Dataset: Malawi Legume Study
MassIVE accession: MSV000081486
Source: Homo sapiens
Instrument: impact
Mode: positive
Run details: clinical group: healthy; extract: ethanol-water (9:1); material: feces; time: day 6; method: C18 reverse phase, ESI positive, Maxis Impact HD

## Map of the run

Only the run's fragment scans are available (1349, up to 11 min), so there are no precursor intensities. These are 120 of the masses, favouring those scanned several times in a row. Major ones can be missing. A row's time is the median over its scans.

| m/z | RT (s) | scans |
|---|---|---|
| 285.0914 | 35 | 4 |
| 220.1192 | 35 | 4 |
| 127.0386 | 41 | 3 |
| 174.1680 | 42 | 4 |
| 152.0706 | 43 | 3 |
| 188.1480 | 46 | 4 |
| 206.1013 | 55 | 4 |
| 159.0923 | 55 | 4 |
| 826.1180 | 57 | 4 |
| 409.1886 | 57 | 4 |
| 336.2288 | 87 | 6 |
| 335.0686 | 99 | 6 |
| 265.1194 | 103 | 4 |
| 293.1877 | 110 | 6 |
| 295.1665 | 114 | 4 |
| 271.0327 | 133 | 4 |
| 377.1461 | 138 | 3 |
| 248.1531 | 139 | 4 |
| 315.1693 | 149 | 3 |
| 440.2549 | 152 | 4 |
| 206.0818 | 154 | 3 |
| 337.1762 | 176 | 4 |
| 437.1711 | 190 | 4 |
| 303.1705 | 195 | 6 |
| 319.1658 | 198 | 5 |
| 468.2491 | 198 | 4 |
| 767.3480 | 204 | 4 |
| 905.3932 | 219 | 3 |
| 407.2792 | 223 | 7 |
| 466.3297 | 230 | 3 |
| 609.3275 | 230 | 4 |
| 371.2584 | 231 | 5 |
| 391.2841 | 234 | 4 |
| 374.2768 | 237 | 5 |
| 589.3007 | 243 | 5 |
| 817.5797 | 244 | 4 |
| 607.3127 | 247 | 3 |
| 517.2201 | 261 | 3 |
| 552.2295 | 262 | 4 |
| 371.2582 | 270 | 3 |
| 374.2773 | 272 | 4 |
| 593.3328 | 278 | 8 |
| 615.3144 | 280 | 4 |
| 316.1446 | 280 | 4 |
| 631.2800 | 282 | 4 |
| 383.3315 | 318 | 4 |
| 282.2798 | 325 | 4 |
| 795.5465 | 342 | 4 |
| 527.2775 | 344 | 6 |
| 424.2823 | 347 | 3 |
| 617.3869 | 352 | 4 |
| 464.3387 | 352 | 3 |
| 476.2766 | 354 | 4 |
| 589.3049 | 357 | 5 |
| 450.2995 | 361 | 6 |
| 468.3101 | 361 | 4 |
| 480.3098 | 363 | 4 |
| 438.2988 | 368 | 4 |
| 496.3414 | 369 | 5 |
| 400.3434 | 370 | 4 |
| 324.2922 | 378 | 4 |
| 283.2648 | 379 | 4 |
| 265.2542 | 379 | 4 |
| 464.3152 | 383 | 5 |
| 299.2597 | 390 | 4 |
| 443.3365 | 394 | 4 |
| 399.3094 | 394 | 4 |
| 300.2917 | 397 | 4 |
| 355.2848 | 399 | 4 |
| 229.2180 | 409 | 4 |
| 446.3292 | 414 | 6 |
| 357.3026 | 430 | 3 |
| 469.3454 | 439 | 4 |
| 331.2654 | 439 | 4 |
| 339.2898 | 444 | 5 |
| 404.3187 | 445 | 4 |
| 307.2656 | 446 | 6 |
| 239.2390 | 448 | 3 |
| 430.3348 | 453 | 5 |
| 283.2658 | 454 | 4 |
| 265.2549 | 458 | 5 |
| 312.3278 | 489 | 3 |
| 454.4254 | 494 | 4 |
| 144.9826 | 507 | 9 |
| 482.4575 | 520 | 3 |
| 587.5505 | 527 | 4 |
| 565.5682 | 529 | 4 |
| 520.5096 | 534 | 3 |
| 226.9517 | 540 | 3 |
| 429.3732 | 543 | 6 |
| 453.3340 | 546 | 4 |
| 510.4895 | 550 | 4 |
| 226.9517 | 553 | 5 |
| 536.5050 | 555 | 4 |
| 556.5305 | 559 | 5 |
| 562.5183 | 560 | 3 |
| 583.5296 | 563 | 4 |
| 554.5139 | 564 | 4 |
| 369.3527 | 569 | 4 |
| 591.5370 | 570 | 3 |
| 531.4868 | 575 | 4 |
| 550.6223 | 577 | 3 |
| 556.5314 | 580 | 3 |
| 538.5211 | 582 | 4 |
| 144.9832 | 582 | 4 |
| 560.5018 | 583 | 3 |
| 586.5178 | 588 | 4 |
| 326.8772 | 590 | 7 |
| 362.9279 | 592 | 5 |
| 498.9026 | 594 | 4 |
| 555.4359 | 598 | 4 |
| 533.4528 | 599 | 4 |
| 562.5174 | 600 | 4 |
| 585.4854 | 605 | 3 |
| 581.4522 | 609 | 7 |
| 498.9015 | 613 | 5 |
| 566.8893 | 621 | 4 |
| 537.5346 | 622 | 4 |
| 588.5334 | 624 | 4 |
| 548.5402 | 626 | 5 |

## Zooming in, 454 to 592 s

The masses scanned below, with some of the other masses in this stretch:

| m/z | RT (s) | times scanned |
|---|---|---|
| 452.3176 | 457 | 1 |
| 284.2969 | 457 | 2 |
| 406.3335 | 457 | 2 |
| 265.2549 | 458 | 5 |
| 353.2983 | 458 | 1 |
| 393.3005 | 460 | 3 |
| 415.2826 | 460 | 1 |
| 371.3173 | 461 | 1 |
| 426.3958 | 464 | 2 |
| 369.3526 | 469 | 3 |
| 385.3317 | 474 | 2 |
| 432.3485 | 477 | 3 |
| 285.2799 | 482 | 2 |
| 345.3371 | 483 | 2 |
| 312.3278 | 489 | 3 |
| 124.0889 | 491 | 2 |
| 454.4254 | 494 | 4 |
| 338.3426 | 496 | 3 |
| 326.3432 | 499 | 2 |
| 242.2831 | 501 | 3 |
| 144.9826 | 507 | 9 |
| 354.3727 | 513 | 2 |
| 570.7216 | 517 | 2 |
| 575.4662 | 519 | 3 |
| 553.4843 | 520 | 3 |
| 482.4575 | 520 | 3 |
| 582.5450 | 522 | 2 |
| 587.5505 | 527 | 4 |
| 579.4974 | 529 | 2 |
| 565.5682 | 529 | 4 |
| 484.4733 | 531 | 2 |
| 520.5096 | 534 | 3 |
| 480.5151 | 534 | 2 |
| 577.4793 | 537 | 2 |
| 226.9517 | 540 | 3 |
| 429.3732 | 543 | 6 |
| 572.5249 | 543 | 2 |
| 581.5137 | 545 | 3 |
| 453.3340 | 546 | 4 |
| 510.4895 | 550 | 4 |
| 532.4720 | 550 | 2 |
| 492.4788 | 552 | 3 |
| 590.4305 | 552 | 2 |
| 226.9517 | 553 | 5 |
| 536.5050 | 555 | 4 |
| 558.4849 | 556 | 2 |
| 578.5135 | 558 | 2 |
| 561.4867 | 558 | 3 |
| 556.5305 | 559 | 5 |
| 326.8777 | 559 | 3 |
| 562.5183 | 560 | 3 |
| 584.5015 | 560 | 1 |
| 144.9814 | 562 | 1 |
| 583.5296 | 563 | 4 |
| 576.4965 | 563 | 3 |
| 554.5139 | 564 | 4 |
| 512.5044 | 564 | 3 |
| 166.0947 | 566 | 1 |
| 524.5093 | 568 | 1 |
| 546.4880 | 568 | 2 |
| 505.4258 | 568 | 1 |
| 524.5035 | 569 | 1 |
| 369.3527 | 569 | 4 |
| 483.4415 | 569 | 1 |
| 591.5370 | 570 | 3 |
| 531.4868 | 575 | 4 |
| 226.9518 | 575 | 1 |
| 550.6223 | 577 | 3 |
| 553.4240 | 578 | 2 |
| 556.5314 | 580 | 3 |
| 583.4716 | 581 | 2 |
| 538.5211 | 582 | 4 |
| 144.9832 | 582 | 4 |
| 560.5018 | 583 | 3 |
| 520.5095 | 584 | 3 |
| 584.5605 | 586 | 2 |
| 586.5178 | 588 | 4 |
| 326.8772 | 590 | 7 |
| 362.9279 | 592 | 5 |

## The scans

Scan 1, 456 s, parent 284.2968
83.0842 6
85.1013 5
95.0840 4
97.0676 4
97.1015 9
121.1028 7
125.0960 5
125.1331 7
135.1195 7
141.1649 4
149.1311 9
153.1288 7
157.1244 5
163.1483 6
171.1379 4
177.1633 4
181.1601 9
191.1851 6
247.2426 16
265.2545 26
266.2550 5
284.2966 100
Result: Fragments: 125.1331 C9H17+, 97.1015 C7H13+. The ion is C18H38NO+.

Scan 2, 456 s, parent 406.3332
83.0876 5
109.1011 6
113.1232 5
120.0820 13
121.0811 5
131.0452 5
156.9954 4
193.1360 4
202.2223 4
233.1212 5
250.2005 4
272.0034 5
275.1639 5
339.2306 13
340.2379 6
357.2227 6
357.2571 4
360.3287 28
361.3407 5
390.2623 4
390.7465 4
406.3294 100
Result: Neutral losses: CH2O2 to 360.3287. Fragment formulas: 360.3287 C24H42NO+, 120.0820 C8H10N+, 109.1011 C8H13+. Ion formula probably C25H44NO3+.

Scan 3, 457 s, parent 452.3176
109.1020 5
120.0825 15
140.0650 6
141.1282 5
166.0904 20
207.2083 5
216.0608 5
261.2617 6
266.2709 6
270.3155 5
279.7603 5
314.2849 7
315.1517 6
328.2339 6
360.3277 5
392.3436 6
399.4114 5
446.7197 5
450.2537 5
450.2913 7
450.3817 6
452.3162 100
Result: Ion formula probably C27H43NNaO3+. Another ion of the same compound would help confirm this.

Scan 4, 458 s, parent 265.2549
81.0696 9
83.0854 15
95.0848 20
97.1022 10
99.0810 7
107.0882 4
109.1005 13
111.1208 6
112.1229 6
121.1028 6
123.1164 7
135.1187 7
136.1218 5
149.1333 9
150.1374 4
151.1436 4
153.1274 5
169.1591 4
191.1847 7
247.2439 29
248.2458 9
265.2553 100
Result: Neutral losses: H2O to 247.2439. The ion is C18H33O+. This scan alone may not settle the call.

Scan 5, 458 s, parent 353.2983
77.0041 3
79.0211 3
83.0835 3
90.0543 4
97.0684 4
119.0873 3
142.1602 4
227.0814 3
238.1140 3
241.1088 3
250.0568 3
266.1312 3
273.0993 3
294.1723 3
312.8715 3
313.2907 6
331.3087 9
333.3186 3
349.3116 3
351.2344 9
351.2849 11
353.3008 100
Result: By mass alone: 142.1602 C9H20N+, 90.0543 C3H8NO2+. Formula: undetermined. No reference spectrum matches.

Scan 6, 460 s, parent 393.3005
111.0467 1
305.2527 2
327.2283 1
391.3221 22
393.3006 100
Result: Ion formula probably C22H42NaO4+. Another ion of the same compound would help confirm this.

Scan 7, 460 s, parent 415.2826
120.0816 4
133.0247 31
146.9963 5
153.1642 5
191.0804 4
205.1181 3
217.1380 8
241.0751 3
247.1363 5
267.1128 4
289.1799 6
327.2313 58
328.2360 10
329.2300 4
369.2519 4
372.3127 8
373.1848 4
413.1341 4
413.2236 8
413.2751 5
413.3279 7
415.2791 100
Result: Ion formula probably C24H40NaO4+.

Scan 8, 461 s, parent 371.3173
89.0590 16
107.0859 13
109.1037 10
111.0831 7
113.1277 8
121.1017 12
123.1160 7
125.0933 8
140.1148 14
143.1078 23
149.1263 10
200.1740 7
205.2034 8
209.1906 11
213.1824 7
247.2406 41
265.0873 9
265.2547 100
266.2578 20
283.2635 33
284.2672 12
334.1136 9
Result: Assigned product ions: 283.2635 C18H35O2+, 265.2547 C18H33O+, 143.1078 C8H15O2+. Ion formula probably C22H43O4+.

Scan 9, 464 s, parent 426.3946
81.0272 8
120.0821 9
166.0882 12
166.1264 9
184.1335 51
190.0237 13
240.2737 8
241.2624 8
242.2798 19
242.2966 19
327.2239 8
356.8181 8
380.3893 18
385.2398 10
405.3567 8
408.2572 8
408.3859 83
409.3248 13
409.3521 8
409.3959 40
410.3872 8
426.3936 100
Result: Neutral losses: H2O to 408.3859, CH2O2 to 380.3893. Peaks explained: 408.3859 C26H50NO2+, 184.1335 C10H18NO2+. Ion formula probably C26H52NO3+.

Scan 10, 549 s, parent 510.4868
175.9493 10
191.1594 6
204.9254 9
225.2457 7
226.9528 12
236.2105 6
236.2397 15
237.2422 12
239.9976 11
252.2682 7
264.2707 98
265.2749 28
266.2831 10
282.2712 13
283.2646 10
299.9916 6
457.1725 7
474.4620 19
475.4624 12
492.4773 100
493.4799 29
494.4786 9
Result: Neutral losses: H2O to 492.4773, 2 H2O to 474.4620. A weak lead: Cer 32:1;O2, C32H63NO3, [M+H]+. This scan alone may not settle the call.

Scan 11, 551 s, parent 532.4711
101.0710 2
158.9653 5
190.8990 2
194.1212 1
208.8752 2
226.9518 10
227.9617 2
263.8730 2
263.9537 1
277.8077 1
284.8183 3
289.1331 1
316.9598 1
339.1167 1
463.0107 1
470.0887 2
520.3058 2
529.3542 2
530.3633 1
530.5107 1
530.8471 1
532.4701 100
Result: Elutes with scan 10, and the two masses fit one molecule, C32H63NO3, as [M+H]+ there and [M+Na]+ here. The ion is then C32H63NNaO3+.

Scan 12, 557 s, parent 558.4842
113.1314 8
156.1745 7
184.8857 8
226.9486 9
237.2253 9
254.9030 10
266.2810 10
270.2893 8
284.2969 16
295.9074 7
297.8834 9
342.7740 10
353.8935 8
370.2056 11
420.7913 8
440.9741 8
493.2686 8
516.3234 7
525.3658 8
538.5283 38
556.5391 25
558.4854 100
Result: The ion is C34H65NNaO3+. Another ion of the same compound would help confirm this.

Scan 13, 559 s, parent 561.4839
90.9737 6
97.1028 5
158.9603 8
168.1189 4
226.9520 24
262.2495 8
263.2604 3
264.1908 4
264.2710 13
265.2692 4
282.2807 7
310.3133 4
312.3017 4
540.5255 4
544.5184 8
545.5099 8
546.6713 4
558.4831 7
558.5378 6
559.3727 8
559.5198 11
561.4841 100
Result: The ion is C34H66NaO4+. Another ion of the same compound would help confirm this.

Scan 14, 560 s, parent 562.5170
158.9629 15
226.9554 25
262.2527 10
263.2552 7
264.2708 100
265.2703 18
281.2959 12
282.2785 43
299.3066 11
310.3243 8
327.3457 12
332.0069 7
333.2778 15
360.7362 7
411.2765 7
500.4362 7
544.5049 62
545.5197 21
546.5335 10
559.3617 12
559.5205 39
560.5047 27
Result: Neutral losses: H2O to 544.5049. Assigned ions: 282.2785 C18H36NO+, 264.2708 C18H34N+. Ion formula probably C36H68NO3+.

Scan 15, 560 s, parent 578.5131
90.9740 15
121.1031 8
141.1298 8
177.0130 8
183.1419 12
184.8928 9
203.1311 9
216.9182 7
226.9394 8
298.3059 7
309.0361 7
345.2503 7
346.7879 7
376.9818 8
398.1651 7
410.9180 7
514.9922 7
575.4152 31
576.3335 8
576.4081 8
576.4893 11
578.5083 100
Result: The ion is C34H69NNaO4+. Another ion of the same compound would help confirm this.

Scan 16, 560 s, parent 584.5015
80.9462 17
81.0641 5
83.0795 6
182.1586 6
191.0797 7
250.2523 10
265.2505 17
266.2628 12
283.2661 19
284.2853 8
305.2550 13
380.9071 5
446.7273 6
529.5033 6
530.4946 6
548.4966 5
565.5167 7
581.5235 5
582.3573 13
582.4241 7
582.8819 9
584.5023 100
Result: The ion is C36H67NNaO3+. Another ion of the same compound would help confirm this.

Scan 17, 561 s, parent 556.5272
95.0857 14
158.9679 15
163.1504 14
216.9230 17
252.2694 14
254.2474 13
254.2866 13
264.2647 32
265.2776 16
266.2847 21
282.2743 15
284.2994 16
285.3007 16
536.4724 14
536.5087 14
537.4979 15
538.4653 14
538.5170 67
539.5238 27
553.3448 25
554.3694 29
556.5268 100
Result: Neutral losses: H2O to 538.5170. The ion is C34H70NO4+. This scan alone may not settle the call.

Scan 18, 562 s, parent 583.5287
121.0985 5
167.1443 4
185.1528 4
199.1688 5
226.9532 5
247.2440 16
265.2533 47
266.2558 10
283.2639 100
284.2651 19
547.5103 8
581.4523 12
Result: Peaks explained: 283.2639 C18H35O2+, 265.2533 C18H33O+, 247.2440 C18H31+. Ion C36H71O5+, likely [M+H]+ of C36H70O5; structure open.
Structure candidates for C36H70O5 [M+H]+, most likely first: 12-(12-hydroxyoctadecanoyloxy)octadecanoic acid, CCCCCCC(O)CCCCCCCCCCC(=O)OC(CCCCCC)CCCCCCCCCCC(=O)O (0.16); 12-(7-hydroxyoctadecanoyloxy)octadecanoic acid, CCCCCCCCCCCC(O)CCCCCC(=O)OC(CCCCCC)CCCCCCCCCCC(=O)O (0.10); other (0.74)

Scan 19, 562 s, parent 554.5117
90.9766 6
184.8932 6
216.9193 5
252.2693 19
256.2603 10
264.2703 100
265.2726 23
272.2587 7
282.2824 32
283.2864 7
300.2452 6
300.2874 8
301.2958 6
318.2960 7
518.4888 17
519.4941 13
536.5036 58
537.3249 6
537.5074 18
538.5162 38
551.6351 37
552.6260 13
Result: Neutral losses: H2O to 536.5036, 2 H2O to 518.4888. Fragment formulas: 536.5036 C34H66NO3+, 264.2703 C18H34N+. Probably Cer 34:1;O3, C34H67NO4, as [M+H]+.

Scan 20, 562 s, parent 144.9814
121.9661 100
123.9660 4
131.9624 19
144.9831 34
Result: Reads as inorganic or metal-containing ion.

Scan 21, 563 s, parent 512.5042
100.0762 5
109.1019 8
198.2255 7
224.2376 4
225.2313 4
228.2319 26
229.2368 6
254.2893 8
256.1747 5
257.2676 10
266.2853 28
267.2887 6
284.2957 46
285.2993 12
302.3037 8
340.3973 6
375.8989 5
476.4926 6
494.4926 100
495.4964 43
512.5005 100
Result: Neutral losses: H2O to 494.4926. Assigned ions: 494.4926 C32H64NO2+, 284.2957 C18H38NO+, 266.2853 C18H36N+, 228.2319 C14H30NO+. A weak lead: Cer 32:0;O2, C32H65NO3, [M+H]+.

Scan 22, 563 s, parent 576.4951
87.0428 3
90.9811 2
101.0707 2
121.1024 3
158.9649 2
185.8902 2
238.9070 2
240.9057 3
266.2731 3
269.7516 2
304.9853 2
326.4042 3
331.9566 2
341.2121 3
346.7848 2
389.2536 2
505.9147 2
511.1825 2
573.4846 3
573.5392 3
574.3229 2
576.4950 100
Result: Comes out with scan 19, and the two masses fit one molecule, C34H67NO4, as [M+H]+ there and [M+Na]+ here. The ion is then C34H67NNaO4+.

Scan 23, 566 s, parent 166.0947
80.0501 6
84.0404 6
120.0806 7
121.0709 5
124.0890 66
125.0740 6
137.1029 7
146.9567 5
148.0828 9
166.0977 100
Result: Neutral losses: H2O to 148.0828. Formula: undetermined. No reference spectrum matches.

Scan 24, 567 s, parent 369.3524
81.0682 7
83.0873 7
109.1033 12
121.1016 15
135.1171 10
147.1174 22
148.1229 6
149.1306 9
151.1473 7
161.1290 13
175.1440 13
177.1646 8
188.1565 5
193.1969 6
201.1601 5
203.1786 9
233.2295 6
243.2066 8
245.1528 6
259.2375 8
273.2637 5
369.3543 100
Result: Assigned product ions: 203.1786 C15H23+, 147.1174 C11H15+, 135.1171 C10H15+, 121.1016 C9H13+. The ion is C27H45+.

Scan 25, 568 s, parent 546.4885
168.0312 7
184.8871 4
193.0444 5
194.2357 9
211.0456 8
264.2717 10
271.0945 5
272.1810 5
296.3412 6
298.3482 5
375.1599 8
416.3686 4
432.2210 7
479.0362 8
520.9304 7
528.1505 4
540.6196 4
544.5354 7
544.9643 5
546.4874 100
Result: The ion is C33H65NNaO3+. Another ion of the same compound would help confirm this.

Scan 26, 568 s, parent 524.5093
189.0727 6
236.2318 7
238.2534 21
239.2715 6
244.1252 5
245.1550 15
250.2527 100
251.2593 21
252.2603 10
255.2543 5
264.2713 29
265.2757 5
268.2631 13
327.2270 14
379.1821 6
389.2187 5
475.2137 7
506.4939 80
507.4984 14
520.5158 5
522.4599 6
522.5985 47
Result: Fragments: 506.4939 C33H64NO2+, 250.2527 C17H32N+. Ion C33H66NO3+, likely [M+H]+ of C33H65NO3; structure open. Class: Sphingolipids.

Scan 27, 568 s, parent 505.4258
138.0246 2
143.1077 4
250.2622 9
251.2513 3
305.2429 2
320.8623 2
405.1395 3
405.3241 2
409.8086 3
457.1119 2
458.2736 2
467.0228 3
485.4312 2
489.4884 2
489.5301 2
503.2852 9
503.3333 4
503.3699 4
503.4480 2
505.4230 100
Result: Ion formula probably C30H58NaO4+. Another ion of the same compound would help confirm this.

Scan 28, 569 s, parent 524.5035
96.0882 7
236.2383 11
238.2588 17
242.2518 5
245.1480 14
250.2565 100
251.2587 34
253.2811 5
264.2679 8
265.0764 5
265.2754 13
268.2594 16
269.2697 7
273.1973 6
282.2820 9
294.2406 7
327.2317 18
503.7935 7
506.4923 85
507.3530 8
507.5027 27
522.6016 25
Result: Neutral losses: H2O to 506.4923. The ion is C33H66NO3+. This scan alone may not settle the call.

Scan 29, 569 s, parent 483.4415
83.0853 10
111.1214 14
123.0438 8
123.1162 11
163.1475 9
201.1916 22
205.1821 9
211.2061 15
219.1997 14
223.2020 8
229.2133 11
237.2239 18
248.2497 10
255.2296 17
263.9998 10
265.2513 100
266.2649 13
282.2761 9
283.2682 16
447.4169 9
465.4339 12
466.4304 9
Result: Neutral losses: H2O to 465.4339. Fragment formulas: 465.4339 C30H57O3+, 265.2513 C18H33O+, 237.2239 C16H29O+, 211.2061 C14H27O+, 123.1162 C9H15+, 83.0853 C6H11+. Ion formula probably C30H59O4+.

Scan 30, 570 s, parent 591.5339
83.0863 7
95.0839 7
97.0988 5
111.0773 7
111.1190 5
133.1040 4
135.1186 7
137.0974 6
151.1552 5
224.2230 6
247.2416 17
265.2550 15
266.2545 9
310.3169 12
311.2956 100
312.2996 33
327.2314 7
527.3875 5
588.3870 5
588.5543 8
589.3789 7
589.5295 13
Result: The ion is C38H71O4+. This scan alone may not settle the call.
Structure candidates for C38H70O4 [M+H]+, most likely first: Polyoxyethylene dioleate, CCCCCCCCC=CCCCCCCCC(=O)OCCOC(=O)CCCCCCCC=CCCCCCCCC (0.13); 3-octadec-9-enoyloxyicos-11-enoic acid, CCCCCCCCC=CCCCCCCCC(=O)OC(CCCCCCCC=CCCCCCCCC)CC(=O)O (0.06); 20-octadec-9-enoyloxyicos-12-enoic acid, CCCCCCCCC=CCCCCCCCC(=O)OCCCCCCCC=CCCCCCCCCCCC(=O)O (0.05); Coixenolide, CCCCCCC=CCCCCCCCCCC(=O)OC(C)C(C)OC(=O)CCCCCCCC=CCCCCCC (0.03); other (0.73)

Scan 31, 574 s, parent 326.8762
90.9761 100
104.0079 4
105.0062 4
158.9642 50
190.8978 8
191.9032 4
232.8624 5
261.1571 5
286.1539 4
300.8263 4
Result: Reads as inorganic or metal-containing ion.

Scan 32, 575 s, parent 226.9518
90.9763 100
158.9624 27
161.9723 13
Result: Reads as salt cluster ion.

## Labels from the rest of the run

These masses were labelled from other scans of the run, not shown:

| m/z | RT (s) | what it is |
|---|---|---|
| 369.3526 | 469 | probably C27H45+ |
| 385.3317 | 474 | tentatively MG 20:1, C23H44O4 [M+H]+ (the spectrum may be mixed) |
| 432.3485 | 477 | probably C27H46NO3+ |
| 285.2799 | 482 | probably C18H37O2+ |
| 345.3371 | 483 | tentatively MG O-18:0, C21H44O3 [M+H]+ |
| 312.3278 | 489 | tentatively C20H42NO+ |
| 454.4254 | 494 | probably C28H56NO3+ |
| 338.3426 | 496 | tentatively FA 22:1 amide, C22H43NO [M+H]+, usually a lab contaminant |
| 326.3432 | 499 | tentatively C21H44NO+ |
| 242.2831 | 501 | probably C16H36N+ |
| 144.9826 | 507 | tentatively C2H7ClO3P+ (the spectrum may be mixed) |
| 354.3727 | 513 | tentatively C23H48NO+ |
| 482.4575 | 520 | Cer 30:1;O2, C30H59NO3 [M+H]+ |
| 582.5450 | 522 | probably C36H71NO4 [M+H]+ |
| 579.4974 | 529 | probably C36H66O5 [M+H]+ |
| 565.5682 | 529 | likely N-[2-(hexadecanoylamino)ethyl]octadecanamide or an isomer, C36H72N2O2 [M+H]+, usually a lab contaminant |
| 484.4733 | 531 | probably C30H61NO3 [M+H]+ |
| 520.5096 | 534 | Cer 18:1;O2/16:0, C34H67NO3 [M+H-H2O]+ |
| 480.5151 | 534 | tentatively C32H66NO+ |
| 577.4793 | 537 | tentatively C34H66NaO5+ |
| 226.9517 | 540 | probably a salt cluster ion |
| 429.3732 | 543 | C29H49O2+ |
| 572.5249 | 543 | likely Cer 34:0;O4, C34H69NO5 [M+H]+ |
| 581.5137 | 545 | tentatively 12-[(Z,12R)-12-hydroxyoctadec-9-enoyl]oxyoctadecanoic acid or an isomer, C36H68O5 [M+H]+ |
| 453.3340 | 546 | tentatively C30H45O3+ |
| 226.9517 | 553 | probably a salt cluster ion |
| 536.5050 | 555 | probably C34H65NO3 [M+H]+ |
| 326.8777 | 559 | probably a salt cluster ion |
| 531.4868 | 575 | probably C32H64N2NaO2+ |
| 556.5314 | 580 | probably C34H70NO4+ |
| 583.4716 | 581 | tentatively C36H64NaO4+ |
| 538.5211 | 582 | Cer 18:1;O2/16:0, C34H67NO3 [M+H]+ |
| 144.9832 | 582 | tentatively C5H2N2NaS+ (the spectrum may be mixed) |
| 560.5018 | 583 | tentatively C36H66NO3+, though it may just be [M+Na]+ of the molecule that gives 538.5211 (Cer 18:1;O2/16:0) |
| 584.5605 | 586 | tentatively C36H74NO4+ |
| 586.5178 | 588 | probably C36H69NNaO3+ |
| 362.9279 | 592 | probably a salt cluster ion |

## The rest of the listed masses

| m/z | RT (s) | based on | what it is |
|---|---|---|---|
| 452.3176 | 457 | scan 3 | tentatively C27H43NNaO3+ |
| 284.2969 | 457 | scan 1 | probably C18H38NO+ |
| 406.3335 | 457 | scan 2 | tentatively C25H44NO3+ |
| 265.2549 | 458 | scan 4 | probably C18H33O+ |
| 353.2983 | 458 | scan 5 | unlabelled |
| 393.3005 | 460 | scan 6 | tentatively C22H42NaO4+ |
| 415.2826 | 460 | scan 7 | tentatively C24H40NaO4+ |
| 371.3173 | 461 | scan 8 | tentatively C22H43O4+ |
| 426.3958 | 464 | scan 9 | tentatively C26H52NO3+ |
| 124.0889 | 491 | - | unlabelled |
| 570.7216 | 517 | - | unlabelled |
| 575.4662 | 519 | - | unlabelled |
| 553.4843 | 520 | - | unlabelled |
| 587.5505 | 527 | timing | probably [M+Na]+ of the molecule that gives 565.5682 (likely N-[2-(hexadecanoylamino)ethyl]octadecanamide or an isomer), usually a lab contaminant |
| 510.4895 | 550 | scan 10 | tentatively Cer 32:1;O2, C32H63NO3 [M+H]+ |
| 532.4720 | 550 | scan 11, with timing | probably [M+Na]+ of the molecule that gives 510.4895 (tentatively Cer 32:1;O2) |
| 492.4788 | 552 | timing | probably [M+H-H2O]+ of the molecule that gives 510.4895 (tentatively Cer 32:1;O2) |
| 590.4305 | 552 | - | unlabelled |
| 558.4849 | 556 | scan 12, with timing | probably [M+Na]+ of the molecule that gives 536.5050 (C34H65NO3) |
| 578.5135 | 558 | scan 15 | probably C34H69NNaO4+ |
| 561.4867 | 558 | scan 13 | probably C34H66NaO4+ |
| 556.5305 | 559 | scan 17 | probably C34H70NO4+ |
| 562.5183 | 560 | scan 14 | tentatively C36H68NO3+ |
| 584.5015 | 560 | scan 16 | probably C36H67NNaO3+ |
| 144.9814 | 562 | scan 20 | probably an inorganic or metal-containing ion |
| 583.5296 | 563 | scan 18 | probably C36H70O5 [M+H]+ |
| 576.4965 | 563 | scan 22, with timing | probably [M+Na]+ of the molecule that gives 554.5139 (likely Cer 34:1;O3) |
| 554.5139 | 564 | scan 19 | likely Cer 34:1;O3, C34H67NO4 [M+H]+ |
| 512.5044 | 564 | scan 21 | tentatively Cer 32:0;O2, C32H65NO3 [M+H]+ |
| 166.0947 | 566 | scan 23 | unlabelled |
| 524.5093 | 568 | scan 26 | probably C33H65NO3 [M+H]+ |
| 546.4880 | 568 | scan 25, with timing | probably [M+Na]+ of the molecule that gives 524.5093 (C33H65NO3) |
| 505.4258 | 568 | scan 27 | tentatively C30H58NaO4+ |
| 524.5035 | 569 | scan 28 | probably C33H66NO3+ |
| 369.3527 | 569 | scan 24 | probably C27H45+ |
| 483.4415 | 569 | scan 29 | tentatively C30H59O4+ |
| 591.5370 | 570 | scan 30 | probably C38H71O4+ |
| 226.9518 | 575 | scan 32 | probably a salt cluster ion |
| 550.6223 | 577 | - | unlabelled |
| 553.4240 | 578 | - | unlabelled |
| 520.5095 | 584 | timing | probably [M+H-H2O]+ of the molecule that gives 538.5211 (Cer 18:1;O2/16:0) |
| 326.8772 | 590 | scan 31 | probably an inorganic or metal-containing ion |

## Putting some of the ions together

- At 529 s, 2 masses probably come from one molecule, likely N-[2-(hexadecanoylamino)ethyl]octadecanamide or an isomer (C36H72N2O2), usually a lab contaminant: 565.5682 [M+H]+ and 587.5505 [M+Na]+.
- At 550 s, 3 masses probably come from one molecule, tentatively Cer 32:1;O2 (C32H63NO3): 510.4895 [M+H]+, 532.4720 [M+Na]+ and 492.4788 [M+H-H2O]+.
- At 555 s, 2 masses probably come from one molecule, C34H65NO3: 536.5050 [M+H]+ and 558.4849 [M+Na]+.
- At 564 s, 2 masses probably come from one molecule, likely Cer 34:1;O3 (C34H67NO4): 554.5139 [M+H]+ and 576.4965 [M+Na]+.
- At 568 s, 2 masses probably come from one molecule, C33H65NO3: 524.5093 [M+H]+ and 546.4880 [M+Na]+.
- At 582 s, 2 masses probably come from one molecule, Cer 18:1;O2/16:0 (C34H67NO3): 538.5211 [M+H]+ and 520.5095 [M+H-H2O]+.